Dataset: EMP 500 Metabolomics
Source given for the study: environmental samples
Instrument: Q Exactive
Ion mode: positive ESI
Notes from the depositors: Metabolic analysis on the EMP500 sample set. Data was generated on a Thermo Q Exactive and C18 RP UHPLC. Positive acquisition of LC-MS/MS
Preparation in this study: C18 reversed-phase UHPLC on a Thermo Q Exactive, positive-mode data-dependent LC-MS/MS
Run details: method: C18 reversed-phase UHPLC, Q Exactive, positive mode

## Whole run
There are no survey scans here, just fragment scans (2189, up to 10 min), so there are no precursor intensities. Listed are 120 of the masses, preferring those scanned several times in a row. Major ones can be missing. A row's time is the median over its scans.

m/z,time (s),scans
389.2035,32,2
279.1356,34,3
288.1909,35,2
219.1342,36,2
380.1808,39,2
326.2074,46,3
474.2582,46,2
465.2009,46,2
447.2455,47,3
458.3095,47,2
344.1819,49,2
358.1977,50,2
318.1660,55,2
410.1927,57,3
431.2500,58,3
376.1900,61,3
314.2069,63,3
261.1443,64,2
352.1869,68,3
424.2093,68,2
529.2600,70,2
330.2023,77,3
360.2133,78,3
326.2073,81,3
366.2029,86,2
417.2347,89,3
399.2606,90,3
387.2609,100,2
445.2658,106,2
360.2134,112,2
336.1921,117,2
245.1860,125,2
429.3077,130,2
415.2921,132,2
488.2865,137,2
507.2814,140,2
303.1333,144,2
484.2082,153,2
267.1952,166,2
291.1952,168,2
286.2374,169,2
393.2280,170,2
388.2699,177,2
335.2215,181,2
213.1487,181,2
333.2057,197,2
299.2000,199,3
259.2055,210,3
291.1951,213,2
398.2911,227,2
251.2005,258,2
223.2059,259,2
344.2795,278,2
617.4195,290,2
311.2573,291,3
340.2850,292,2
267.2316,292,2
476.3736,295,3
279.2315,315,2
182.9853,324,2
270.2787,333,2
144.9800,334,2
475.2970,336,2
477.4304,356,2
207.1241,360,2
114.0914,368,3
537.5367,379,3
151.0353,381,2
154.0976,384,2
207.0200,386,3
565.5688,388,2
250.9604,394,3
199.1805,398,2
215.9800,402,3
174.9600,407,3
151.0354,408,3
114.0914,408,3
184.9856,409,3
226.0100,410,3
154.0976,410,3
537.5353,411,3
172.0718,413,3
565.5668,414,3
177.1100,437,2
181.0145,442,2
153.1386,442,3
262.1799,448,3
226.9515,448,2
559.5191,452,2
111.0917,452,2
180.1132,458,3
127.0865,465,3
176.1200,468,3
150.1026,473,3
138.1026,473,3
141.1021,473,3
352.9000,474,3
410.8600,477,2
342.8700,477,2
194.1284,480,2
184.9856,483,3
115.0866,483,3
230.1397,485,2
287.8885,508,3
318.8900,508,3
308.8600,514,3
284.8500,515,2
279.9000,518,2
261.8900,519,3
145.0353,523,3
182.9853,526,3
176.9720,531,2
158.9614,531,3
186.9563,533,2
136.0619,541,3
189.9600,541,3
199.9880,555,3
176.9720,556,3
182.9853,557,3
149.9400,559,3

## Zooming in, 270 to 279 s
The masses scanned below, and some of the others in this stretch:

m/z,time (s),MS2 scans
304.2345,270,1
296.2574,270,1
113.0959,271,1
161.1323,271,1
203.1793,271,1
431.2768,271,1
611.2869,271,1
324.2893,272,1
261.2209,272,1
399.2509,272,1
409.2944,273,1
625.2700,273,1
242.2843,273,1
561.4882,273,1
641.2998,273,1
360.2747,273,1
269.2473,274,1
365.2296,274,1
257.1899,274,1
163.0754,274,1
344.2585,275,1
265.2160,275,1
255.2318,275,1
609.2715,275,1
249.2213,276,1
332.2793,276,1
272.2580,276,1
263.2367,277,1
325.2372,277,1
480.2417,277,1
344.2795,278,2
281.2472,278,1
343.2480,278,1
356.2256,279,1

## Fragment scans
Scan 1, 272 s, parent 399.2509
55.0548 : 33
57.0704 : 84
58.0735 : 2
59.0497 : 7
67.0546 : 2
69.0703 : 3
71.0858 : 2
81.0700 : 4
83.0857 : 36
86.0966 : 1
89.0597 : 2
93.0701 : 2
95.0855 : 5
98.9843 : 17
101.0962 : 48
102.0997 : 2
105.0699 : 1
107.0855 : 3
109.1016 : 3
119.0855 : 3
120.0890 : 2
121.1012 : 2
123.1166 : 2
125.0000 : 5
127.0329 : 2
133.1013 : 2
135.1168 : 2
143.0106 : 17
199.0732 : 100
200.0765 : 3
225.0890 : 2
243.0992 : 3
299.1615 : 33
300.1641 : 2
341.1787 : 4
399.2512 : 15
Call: C18H39O7P, seen as [M+H]+; assigned to Tri(butoxyethyl)phosphate, CCCCOCCOP(=O)(OCCOCCCC)OCCOCCCC. Confidence 0.96. Class: Organic phosphoric acids and derivatives.
Peak assignments:
- m/z 55.0548 C4H7+
- m/z 57.0704 C4H9+ (piece *CCCC)
- m/z 59.0497 C3H7O+
- m/z 83.0857 C6H11+
- m/z 95.0855 C7H11+
- m/z 98.9843 H4O4P+
- m/z 101.0962 C6H13O+ (piece *CCOCCCC)
- m/z 125.0000 C2H6O4P+
- m/z 143.0106 C2H8O5P+
- m/z 199.0732 C6H16O5P+
- m/z 299.1615 C12H28O6P+ (piece *OP(=O)(OCCOCCCC)OCCOCCCC)
- m/z 399.2512 C18H40O7P+ precursor
Structure candidates for C18H39O7P [M+H]+, most likely first:
- Tri(butoxyethyl)phosphate, CCCCOCCOP(=O)(OCCOCCCC)OCCOCCCC 96%
- something else 4%

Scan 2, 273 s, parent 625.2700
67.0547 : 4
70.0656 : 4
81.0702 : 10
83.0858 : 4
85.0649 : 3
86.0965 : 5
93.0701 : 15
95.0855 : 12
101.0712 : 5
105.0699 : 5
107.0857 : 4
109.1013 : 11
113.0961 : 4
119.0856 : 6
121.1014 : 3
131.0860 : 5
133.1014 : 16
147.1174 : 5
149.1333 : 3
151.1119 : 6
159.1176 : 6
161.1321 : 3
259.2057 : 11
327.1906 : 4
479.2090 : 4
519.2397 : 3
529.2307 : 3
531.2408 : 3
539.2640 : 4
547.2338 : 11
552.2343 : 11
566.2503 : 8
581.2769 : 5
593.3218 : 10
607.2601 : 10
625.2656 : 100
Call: Precursor loses H2O to 607.2601. By mass alone: 161.1321 C12H17+, 159.1176 C12H15+, 149.1333 C11H17+, 147.1174 C11H15+, 133.1014 C10H13+, 131.0860 C10H11+, 121.1014 C9H13+, 119.0856 C9H11+, 109.1013 C8H13+, 107.0857 C8H11+, 105.0699 C8H9+, 101.0712 C4H9N2O+, 95.0855 C7H11+, 93.0701 C7H9+, 86.0965 C5H12N+, 83.0858 C6H11+, 81.0702 C6H9+, 70.0656 C4H8N+, 67.0547 C5H7+. Commonly read as 86.0965 (leucine or isoleucine immonium), 70.0656 (proline immonium), though other structures fit. No confident formula. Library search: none.

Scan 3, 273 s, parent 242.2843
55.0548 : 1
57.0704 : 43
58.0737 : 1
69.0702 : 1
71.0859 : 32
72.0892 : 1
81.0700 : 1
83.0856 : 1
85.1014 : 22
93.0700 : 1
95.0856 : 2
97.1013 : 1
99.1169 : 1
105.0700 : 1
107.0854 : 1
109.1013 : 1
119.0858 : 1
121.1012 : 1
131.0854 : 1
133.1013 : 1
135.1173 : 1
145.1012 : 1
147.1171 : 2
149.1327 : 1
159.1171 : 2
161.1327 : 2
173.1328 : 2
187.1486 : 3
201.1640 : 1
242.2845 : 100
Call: The ion is C16H36N+. Confidence 1.00.
Peak assignments:
- m/z 57.0704 C4H9+
- m/z 71.0859 C5H11+
- m/z 85.1014 C6H13+
- m/z 242.2845 C16H36N+ precursor

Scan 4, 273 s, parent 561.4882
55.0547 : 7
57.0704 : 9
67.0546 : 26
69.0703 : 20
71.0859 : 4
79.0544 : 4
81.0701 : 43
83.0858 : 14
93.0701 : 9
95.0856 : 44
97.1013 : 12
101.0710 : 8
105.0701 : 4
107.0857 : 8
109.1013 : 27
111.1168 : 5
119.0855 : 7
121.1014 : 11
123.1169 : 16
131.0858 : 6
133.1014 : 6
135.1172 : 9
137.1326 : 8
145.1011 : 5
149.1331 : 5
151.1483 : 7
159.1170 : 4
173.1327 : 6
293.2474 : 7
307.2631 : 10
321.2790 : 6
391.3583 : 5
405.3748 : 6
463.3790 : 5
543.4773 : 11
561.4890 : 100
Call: The ion is C36H65O4+. Confidence 1.00.
Peak assignments:
- m/z 55.0547 C4H7+
- m/z 57.0704 C4H9+
- m/z 67.0546 C5H7+
- m/z 69.0703 C5H9+
- m/z 71.0859 C5H11+
- m/z 79.0544 C6H7+
- m/z 81.0701 C6H9+
- m/z 83.0858 C6H11+
- m/z 93.0701 C7H9+
- m/z 95.0856 C7H11+
- m/z 97.1013 C7H13+
- m/z 105.0701 C8H9+
- m/z 107.0857 C8H11+
- m/z 109.1013 C8H13+
- m/z 111.1168 C8H15+
- m/z 119.0855 C9H11+
- m/z 121.1014 C9H13+
- m/z 123.1169 C9H15+
- m/z 131.0858 C10H11+
- m/z 133.1014 C10H13+
- m/z 135.1172 C10H15+
- m/z 137.1326 C10H17+
- m/z 145.1011 C11H13+
- m/z 149.1331 C11H17+
- m/z 151.1483 C11H19+
- m/z 159.1170 C12H15+
- m/z 173.1327 C13H17+
- m/z 293.2474 C19H33O2+
- m/z 307.2631 C20H35O2+
- m/z 321.2790 C21H37O2+
- m/z 391.3583 C26H47O2+
- m/z 405.3748 C27H49O2+
- m/z 463.3790 C29H51O4+ loss of C7H14
- m/z 543.4773 C36H63O3+ loss of H2O
- m/z 561.4890 C36H65O4+ precursor

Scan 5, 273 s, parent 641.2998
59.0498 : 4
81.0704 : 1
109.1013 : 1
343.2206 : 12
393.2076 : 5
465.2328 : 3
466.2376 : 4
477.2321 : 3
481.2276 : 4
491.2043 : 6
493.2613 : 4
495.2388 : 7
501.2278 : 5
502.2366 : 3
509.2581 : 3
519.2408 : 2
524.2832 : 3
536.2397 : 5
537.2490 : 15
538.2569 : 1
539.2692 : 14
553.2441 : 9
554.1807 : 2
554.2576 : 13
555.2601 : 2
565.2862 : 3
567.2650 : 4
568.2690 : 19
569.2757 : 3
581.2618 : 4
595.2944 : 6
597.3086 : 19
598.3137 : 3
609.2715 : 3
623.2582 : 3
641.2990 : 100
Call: Precursor loses CO2 to 597.3086, CH2O2 to 595.2944, C5H8O4 to 509.2581. By mass alone: 109.1013 C8H13+, 81.0704 C6H9+, 59.0498 C3H7O+. No confident formula. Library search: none.

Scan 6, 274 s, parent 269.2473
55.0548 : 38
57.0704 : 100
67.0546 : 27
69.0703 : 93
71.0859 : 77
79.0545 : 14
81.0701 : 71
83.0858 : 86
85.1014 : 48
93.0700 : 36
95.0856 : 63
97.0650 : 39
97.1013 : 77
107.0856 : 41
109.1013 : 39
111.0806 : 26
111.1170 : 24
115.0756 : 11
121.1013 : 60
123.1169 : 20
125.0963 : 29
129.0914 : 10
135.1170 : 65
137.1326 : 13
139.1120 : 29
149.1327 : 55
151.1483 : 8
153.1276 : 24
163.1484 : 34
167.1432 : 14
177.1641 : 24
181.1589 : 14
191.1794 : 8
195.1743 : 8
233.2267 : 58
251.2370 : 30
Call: The ion is C17H33O2+. Confidence 1.00. Class: Fatty Acyls.
Peak assignments:
- m/z 55.0548 C4H7+
- m/z 57.0704 C4H9+
- m/z 67.0546 C5H7+
- m/z 69.0703 C5H9+
- m/z 71.0859 C5H11+
- m/z 79.0545 C6H7+
- m/z 81.0701 C6H9+
- m/z 83.0858 C6H11+
- m/z 85.1014 C6H13+
- m/z 93.0700 C7H9+
- m/z 95.0856 C7H11+
- m/z 97.0650 C6H9O+
- m/z 97.1013 C7H13+
- m/z 107.0856 C8H11+
- m/z 109.1013 C8H13+
- m/z 111.0806 C7H11O+
- m/z 111.1170 C8H15+
- m/z 115.0756 C6H11O2+
- m/z 121.1013 C9H13+
- m/z 123.1169 C9H15+
- m/z 125.0963 C8H13O+
- m/z 129.0914 C7H13O2+
- m/z 135.1170 C10H15+
- m/z 137.1326 C10H17+
- m/z 139.1120 C9H15O+
- m/z 151.1483 C11H19+
- m/z 153.1276 C10H17O+
- m/z 167.1432 C11H19O+
- m/z 181.1589 C12H21O+ loss of C5H12O
- m/z 191.1794 C14H23+
- m/z 195.1743 C13H23O+ loss of C4H10O
- m/z 233.2267 C17H29+ loss of 2 H2O
- m/z 251.2370 C17H31O+ loss of H2O
Structure candidates for C17H34O3 [M+H-H2O]+, most likely first:
- methyl 7-hydroxyhexadecanoate, CCCCCCCCCC(O)CCCCCC(=O)OC 7%
- methyl 10-hydroxyhexadecanoate, CCCCCCC(O)CCCCCCCCC(=O)OC 7%
- methyl 8-hydroxyhexadecanoate, CCCCCCCCC(O)CCCCCCC(=O)OC 6%
- methyl 6-hydroxyhexadecanoate, CCCCCCCCCCC(O)CCCCC(=O)OC 5%
- methyl 9-hydroxyhexadecanoate, CCCCCCCC(O)CCCCCCCC(=O)OC 3%
- something else 72%

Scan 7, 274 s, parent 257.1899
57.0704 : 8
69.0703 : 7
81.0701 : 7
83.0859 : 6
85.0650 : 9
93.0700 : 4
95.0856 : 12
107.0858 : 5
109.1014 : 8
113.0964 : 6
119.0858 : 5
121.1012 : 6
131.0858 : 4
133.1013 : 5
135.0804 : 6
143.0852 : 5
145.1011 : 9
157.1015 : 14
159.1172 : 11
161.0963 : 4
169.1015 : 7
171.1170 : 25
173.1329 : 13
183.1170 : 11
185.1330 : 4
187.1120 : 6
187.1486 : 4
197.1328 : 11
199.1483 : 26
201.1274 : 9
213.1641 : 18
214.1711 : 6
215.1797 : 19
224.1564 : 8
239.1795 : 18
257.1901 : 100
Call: The ion is C18H25O+. Confidence 1.00.
Peak assignments:
- m/z 57.0704 C4H9+
- m/z 69.0703 C5H9+
- m/z 81.0701 C6H9+
- m/z 83.0859 C6H11+
- m/z 85.0650 C5H9O+
- m/z 93.0700 C7H9+
- m/z 95.0856 C7H11+
- m/z 107.0858 C8H11+
- m/z 109.1014 C8H13+
- m/z 113.0964 C7H13O+
- m/z 119.0858 C9H11+
- m/z 121.1012 C9H13+
- m/z 131.0858 C10H11+
- m/z 133.1013 C10H13+
- m/z 135.0804 C9H11O+
- m/z 143.0852 C11H11+
- m/z 145.1011 C11H13+
- m/z 157.1015 C12H13+
- m/z 159.1172 C12H15+ loss of C6H10O
- m/z 161.0963 C11H13O+ loss of C7H12
- m/z 169.1015 C13H13+ loss of C5H12O
- m/z 171.1170 C13H15+ loss of C5H10O
- m/z 173.1329 C13H17+ loss of C5H8O
- m/z 183.1170 C14H15+ loss of C4H10O
- m/z 185.1330 C14H17+ loss of C4H8O
- m/z 187.1120 C13H15O+ loss of C5H10
- m/z 187.1486 C14H19+ loss of C4H6O
- m/z 197.1328 C15H17+ loss of C3H8O
- m/z 199.1483 C15H19+ loss of C3H6O
- m/z 201.1274 C14H17O+ loss of C4H8
- m/z 213.1641 C16H21+ loss of C2H4O
- m/z 214.1711 C16H22+•
- m/z 215.1797 C16H23+ loss of C2H2O
- m/z 224.1564 C17H20+•
- m/z 239.1795 C18H23+ loss of H2O
- m/z 257.1901 C18H25O+ precursor

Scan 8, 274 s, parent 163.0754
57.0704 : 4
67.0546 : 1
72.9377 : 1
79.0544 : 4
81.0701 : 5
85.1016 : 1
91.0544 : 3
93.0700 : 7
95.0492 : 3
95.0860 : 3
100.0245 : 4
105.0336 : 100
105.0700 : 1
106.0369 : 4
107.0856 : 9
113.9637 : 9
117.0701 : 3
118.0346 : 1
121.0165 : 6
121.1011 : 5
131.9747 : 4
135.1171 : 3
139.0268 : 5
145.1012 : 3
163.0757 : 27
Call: The ion is C10H11O2+. Confidence 1.00.
Peak assignments:
- m/z 79.0544 C6H7+ loss of C4H4O2
- m/z 81.0701 C6H9+ loss of C4H2O2
- m/z 93.0700 C7H9+ loss of C3H2O2
- m/z 105.0336 C7H5O+ loss of C3H6O
- m/z 107.0856 C8H11+ loss of C2O2
- m/z 163.0757 C10H11O2+ precursor
Structure candidates for C10H10O2 [M+H]+, most likely first:
- Allyl benzoate, C=CCOC(=O)c1ccccc1 10%
- Benzoylacetone, CC(=O)CC(=O)c1ccccc1 10%
- cyclopropyl benzoate, O=C(OC1CC1)c1ccccc1 6%
- something else 74%

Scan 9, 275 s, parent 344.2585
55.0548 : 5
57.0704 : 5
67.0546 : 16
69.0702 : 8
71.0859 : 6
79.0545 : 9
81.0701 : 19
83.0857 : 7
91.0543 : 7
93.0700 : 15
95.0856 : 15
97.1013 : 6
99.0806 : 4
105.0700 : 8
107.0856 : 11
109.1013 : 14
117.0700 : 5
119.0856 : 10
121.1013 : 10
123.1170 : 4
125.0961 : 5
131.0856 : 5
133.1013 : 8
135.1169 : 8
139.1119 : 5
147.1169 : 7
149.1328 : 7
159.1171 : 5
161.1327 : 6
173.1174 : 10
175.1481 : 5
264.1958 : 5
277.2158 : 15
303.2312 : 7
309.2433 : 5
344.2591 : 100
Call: The ion is C22H34NO2+. Confidence 0.96.
Peak assignments:
- m/z 55.0548 C4H7+
- m/z 57.0704 C4H9+
- m/z 67.0546 C5H7+
- m/z 69.0702 C5H9+
- m/z 71.0859 C5H11+
- m/z 79.0545 C6H7+
- m/z 81.0701 C6H9+
- m/z 83.0857 C6H11+
- m/z 91.0543 C7H7+
- m/z 93.0700 C7H9+
- m/z 95.0856 C7H11+
- m/z 97.1013 C7H13+
- m/z 99.0806 C6H11O+
- m/z 105.0700 C8H9+
- m/z 107.0856 C8H11+
- m/z 109.1013 C8H13+
- m/z 117.0700 C9H9+
- m/z 119.0856 C9H11+
- m/z 121.1013 C9H13+
- m/z 123.1170 C9H15+
- m/z 125.0961 C8H13O+
- m/z 131.0856 C10H11+
- m/z 133.1013 C10H13+
- m/z 135.1169 C10H15+
- m/z 139.1119 C9H15O+
- m/z 147.1169 C11H15+
- m/z 149.1328 C11H17+
- m/z 159.1171 C12H15+
- m/z 161.1327 C12H17+
- m/z 175.1481 C13H19+
- m/z 264.1958 C16H26NO2+ loss of C6H8
- m/z 277.2158 C18H29O2+ loss of C4H5N
- m/z 303.2312 C20H31O2+ loss of C2H3N
- m/z 344.2591 C22H34NO2+ precursor

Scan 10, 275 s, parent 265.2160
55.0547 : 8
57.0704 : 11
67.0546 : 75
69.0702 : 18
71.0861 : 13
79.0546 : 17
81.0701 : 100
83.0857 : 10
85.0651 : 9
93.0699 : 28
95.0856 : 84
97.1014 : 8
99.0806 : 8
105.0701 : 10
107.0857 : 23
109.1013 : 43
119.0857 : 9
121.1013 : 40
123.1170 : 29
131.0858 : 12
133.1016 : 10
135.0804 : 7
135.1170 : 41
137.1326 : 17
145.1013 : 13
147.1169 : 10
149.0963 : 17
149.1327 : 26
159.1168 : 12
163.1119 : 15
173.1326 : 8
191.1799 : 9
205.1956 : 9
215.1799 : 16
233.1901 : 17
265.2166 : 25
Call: The ion is C17H29O2+. Confidence 1.00.
Peak assignments:
- m/z 55.0547 C4H7+
- m/z 57.0704 C4H9+
- m/z 67.0546 C5H7+
- m/z 69.0702 C5H9+
- m/z 71.0861 C5H11+
- m/z 79.0546 C6H7+
- m/z 81.0701 C6H9+
- m/z 83.0857 C6H11+
- m/z 85.0651 C5H9O+
- m/z 93.0699 C7H9+
- m/z 95.0856 C7H11+
- m/z 97.1014 C7H13+
- m/z 99.0806 C6H11O+
- m/z 105.0701 C8H9+
- m/z 107.0857 C8H11+
- m/z 109.1013 C8H13+
- m/z 119.0857 C9H11+
- m/z 121.1013 C9H13+
- m/z 123.1170 C9H15+
- m/z 131.0858 C10H11+
- m/z 133.1016 C10H13+
- m/z 135.0804 C9H11O+
- m/z 135.1170 C10H15+
- m/z 137.1326 C10H17+
- m/z 145.1013 C11H13+
- m/z 147.1169 C11H15+
- m/z 149.0963 C10H13O+
- m/z 149.1327 C11H17+
- m/z 163.1119 C11H15O+
- m/z 191.1799 C14H23+ loss of C3H6O2
- m/z 205.1956 C15H25+ loss of C2H4O2
- m/z 215.1799 C16H23+
- m/z 233.1901 C16H25O+ loss of CH4O
- m/z 265.2166 C17H29O2+ precursor

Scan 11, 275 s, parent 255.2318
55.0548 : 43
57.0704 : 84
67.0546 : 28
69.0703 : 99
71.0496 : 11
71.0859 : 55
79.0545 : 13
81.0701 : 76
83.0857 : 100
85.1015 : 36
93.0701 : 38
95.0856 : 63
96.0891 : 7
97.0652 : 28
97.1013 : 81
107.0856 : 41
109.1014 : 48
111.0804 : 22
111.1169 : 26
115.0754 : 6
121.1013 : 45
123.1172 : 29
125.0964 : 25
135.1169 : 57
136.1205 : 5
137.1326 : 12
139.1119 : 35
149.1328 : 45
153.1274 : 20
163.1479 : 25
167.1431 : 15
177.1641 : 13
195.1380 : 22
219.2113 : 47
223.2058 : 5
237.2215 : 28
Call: The ion is C16H31O2+. Confidence 1.00.
Peak assignments:
- m/z 55.0548 C4H7+
- m/z 57.0704 C4H9+
- m/z 67.0546 C5H7+
- m/z 69.0703 C5H9+
- m/z 71.0496 C4H7O+
- m/z 71.0859 C5H11+
- m/z 79.0545 C6H7+
- m/z 81.0701 C6H9+
- m/z 83.0857 C6H11+
- m/z 85.1015 C6H13+
- m/z 93.0701 C7H9+
- m/z 95.0856 C7H11+
- m/z 97.0652 C6H9O+
- m/z 97.1013 C7H13+
- m/z 107.0856 C8H11+
- m/z 109.1014 C8H13+
- m/z 111.0804 C7H11O+
- m/z 111.1169 C8H15+
- m/z 115.0754 C6H11O2+
- m/z 121.1013 C9H13+
- m/z 123.1172 C9H15+
- m/z 125.0964 C8H13O+
- m/z 135.1169 C10H15+
- m/z 137.1326 C10H17+
- m/z 139.1119 C9H15O+
- m/z 153.1274 C10H17O+
- m/z 167.1431 C11H19O+ loss of C5H12O
- m/z 177.1641 C13H21+
- m/z 219.2113 C16H27+ loss of 2 H2O
- m/z 223.2058 C15H27O+ loss of CH4O
- m/z 237.2215 C16H29O+ loss of H2O

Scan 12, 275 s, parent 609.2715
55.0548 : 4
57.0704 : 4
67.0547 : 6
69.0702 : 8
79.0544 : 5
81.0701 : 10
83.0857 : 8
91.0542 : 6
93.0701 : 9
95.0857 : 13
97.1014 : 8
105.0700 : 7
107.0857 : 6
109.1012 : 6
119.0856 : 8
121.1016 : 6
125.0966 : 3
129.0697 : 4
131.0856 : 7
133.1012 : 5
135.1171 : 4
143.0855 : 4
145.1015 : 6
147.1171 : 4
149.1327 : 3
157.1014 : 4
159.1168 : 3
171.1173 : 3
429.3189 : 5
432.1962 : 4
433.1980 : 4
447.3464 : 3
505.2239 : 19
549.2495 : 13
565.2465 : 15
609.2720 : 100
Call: Precursor loses C2H4O2 to 549.2495. By mass alone: 171.1173 C13H15+, 159.1168 C12H15+, 157.1014 C12H13+, 149.1327 C11H17+, 147.1171 C11H15+, 145.1015 C11H13+, 143.0855 C11H11+, 135.1171 C10H15+, 133.1012 C10H13+, 131.0856 C10H11+, 129.0697 C10H9+, 125.0966 C8H13O+, 121.1016 C9H13+, 119.0856 C9H11+, 109.1012 C8H13+, 107.0857 C8H11+, 105.0700 C8H9+, 97.1014 C7H13+, 95.0857 C7H11+, 93.0701 C7H9+, 91.0542 C7H7+, 83.0857 C6H11+, 81.0701 C6H9+, 79.0544 C6H7+, 69.0702 C5H9+, 67.0547 C5H7+, 57.0704 C4H9+, 55.0548 C4H7+. Commonly read as 91.0542 (benzyl or tropylium), though other structures fit. Candidate ion formulas, none certain: C34H41O10+ 0.11. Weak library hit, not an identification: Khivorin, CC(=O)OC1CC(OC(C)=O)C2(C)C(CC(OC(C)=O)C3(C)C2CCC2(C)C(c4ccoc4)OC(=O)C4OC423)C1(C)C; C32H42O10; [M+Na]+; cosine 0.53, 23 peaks.

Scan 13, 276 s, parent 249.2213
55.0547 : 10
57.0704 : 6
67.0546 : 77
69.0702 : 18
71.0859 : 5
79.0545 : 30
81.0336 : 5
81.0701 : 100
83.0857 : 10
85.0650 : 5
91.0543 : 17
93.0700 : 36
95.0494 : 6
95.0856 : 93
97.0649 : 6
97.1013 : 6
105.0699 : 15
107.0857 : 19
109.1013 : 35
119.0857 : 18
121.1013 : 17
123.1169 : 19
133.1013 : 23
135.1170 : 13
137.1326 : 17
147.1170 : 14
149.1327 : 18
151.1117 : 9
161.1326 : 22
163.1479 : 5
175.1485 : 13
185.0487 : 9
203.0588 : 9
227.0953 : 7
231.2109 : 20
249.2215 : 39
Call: The ion is C17H29O+. Confidence 1.00.
Peak assignments:
- m/z 55.0547 C4H7+
- m/z 57.0704 C4H9+
- m/z 67.0546 C5H7+
- m/z 69.0702 C5H9+
- m/z 71.0859 C5H11+
- m/z 79.0545 C6H7+
- m/z 81.0336 C5H5O+
- m/z 81.0701 C6H9+
- m/z 83.0857 C6H11+
- m/z 85.0650 C5H9O+
- m/z 91.0543 C7H7+
- m/z 93.0700 C7H9+
- m/z 95.0494 C6H7O+
- m/z 95.0856 C7H11+
- m/z 97.0649 C6H9O+
- m/z 97.1013 C7H13+
- m/z 105.0699 C8H9+
- m/z 107.0857 C8H11+
- m/z 109.1013 C8H13+
- m/z 119.0857 C9H11+
- m/z 121.1013 C9H13+
- m/z 123.1169 C9H15+
- m/z 133.1013 C10H13+
- m/z 135.1170 C10H15+
- m/z 137.1326 C10H17+
- m/z 147.1170 C11H15+
- m/z 149.1327 C11H17+
- m/z 151.1117 C10H15O+ loss of C7H14
- m/z 161.1326 C12H17+ loss of C5H12O
- m/z 163.1479 C12H19+ loss of C5H10O
- m/z 175.1485 C13H19+ loss of C4H10O
- m/z 231.2109 C17H27+ loss of H2O
- m/z 249.2215 C17H29O+ precursor

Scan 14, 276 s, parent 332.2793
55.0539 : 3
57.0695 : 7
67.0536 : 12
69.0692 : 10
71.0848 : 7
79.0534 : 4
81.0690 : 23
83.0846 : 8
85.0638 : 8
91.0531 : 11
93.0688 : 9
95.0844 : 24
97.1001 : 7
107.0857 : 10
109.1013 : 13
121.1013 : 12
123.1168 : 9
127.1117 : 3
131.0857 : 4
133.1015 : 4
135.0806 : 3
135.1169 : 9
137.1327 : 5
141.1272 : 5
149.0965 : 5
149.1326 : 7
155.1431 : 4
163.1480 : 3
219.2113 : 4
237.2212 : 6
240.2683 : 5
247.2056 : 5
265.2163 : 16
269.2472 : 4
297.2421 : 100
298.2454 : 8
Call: Tentative composition C18H38NO4+. Confidence 0.83.
Peak assignments:
- m/z 57.0695 C4H9+
- m/z 67.0536 C5H7+
- m/z 69.0692 C5H9+
- m/z 71.0848 C5H11+
- m/z 79.0534 C6H7+
- m/z 81.0690 C6H9+
- m/z 83.0846 C6H11+
- m/z 107.0857 C8H11+
- m/z 109.1013 C8H13+
- m/z 121.1013 C9H13+
- m/z 123.1168 C9H15+
- m/z 133.1015 C10H13+
- m/z 135.1169 C10H15+
- m/z 137.1327 C10H17+
- m/z 141.1272 C9H17O+
- m/z 149.0965 C10H13O+
- m/z 149.1326 C11H17+
- m/z 219.2113 C16H27+
- m/z 237.2212 C16H29O+
- m/z 240.2683 C16H34N+ loss of C2H4O4
- m/z 247.2056 C17H27O+
- m/z 265.2163 C17H29O2+
- m/z 297.2421 C18H33O3+ loss of H2O + NH3

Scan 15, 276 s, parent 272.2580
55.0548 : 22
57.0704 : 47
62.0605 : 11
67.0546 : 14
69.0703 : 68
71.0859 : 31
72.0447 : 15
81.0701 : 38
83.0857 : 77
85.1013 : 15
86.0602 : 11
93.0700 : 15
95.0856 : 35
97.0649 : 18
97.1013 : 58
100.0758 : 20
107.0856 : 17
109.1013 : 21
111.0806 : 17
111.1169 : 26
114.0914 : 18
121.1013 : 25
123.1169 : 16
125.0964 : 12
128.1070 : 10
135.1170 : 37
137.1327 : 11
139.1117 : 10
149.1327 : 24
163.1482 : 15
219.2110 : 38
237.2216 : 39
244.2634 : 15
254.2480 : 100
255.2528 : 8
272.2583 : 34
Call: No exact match. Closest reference: 16-hydroxypalmitic acid, O=C(O)CCCCCCCCCCCCCCCO ([M+H]+ 273.2424), shifted by -0.9840 (+HN -O). Formula C16H33NO2, [M+H]+. Suggests O replaced by NH (such as acid to amide). The scaffold is a hypothesis.
Peak assignments:
- m/z 55.0548 C4H7+
- m/z 57.0704 C4H9+
- m/z 67.0546 C5H7+
- m/z 69.0703 C5H9+
- m/z 71.0859 C5H11+
- m/z 81.0701 C6H9+
- m/z 83.0857 C6H11+
- m/z 85.1013 C6H13+
- m/z 93.0700 C7H9+
- m/z 95.0856 C7H11+
- m/z 97.0649 C6H9O+
- m/z 97.1013 C7H13+
- m/z 100.0758 C5H10NO+
- m/z 107.0856 C8H11+
- m/z 109.1013 C8H13+
- m/z 111.0806 C7H11O+
- m/z 111.1169 C8H15+
- m/z 114.0914 C6H12NO+
- m/z 121.1013 C9H13+
- m/z 123.1169 C9H15+
- m/z 125.0964 C8H13O+
- m/z 128.1070 C7H14NO+
- m/z 135.1170 C10H15+
- m/z 137.1327 C10H17+
- m/z 139.1117 C9H15O+
- m/z 149.1327 C11H17+
- m/z 219.2110 C16H27+ loss of 2 H2O + NH3
- m/z 237.2216 C16H29O+ loss of H2O + NH3
- m/z 254.2480 C16H32NO+ loss of H2O
- m/z 272.2583 C16H34NO2+ precursor

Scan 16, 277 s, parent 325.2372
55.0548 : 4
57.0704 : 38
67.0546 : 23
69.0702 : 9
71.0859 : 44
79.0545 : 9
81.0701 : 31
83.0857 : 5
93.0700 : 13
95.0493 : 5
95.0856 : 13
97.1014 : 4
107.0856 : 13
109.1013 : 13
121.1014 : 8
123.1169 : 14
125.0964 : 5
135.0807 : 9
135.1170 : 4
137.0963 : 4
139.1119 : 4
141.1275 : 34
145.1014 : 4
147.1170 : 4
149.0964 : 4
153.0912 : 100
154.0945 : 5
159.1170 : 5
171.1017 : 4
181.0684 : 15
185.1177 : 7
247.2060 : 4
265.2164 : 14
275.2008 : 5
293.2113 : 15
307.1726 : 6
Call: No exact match. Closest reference: 8-hydroxy-8-(3-octyloxiran-2-yl)octanoic acid, CCCCCCCCC1OC1C(O)CCCCCCC(=O)O ([M+H-2H2O]+ 279.2319), shifted by +46.0055 (+CH2O2). Ion formula C19H33O4+. The link is tentative.
Peak assignments:
- m/z 55.0548 C4H7+
- m/z 57.0704 C4H9+
- m/z 67.0546 C5H7+
- m/z 69.0702 C5H9+
- m/z 71.0859 C5H11+
- m/z 79.0545 C6H7+
- m/z 81.0701 C6H9+
- m/z 83.0857 C6H11+
- m/z 93.0700 C7H9+
- m/z 95.0856 C7H11+
- m/z 97.1014 C7H13+
- m/z 107.0856 C8H11+
- m/z 109.1013 C8H13+
- m/z 121.1014 C9H13+
- m/z 123.1169 C9H15+
- m/z 135.0807 C9H11O+
- m/z 135.1170 C10H15+
- m/z 141.1275 C9H17O+
- m/z 145.1014 C11H13+
- m/z 147.1170 C11H15+
- m/z 149.0964 C10H13O+
- m/z 153.0912 C9H13O2+
- m/z 159.1170 C12H15+
- m/z 265.2164 C17H29O2+ loss of C2H4O2

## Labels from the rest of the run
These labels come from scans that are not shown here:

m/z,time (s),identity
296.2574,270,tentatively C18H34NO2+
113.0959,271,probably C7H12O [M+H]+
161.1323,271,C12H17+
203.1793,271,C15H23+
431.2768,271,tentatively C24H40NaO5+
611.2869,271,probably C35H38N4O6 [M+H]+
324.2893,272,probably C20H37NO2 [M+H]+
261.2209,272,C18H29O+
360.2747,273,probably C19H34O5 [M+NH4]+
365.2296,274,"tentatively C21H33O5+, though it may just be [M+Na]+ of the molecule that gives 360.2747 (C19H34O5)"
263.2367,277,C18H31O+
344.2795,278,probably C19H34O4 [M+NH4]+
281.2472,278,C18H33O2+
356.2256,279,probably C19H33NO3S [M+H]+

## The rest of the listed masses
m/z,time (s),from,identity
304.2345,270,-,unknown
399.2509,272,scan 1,"Tri(butoxyethyl)phosphate, C18H39O7P [M+H]+, usually a lab contaminant"
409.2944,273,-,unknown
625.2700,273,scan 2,unknown
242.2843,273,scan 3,C16H36N+
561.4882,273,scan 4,C36H65O4+
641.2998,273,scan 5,unknown
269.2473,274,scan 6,C17H33O2+
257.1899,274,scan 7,C18H25O+
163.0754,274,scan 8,C10H11O2+
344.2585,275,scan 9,C22H34NO2+
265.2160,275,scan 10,C17H29O2+
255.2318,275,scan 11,C16H31O2+
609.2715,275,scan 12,unknown
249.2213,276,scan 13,C17H29O+
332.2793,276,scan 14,tentatively C18H38NO4+
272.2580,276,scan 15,probably C16H33NO2 [M+H]+
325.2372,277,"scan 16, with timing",probably [M+H-H2O]+ of the molecule that gives 360.2747 (C19H34O5)
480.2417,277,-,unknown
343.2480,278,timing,probably [M+H]+ of the molecule that gives 360.2747 (C19H34O5)

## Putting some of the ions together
- At 273 s, 3 masses probably come from one molecule, C19H34O5: 360.2747 [M+NH4]+, 343.2480 [M+H]+ and 325.2372 [M+H-H2O]+.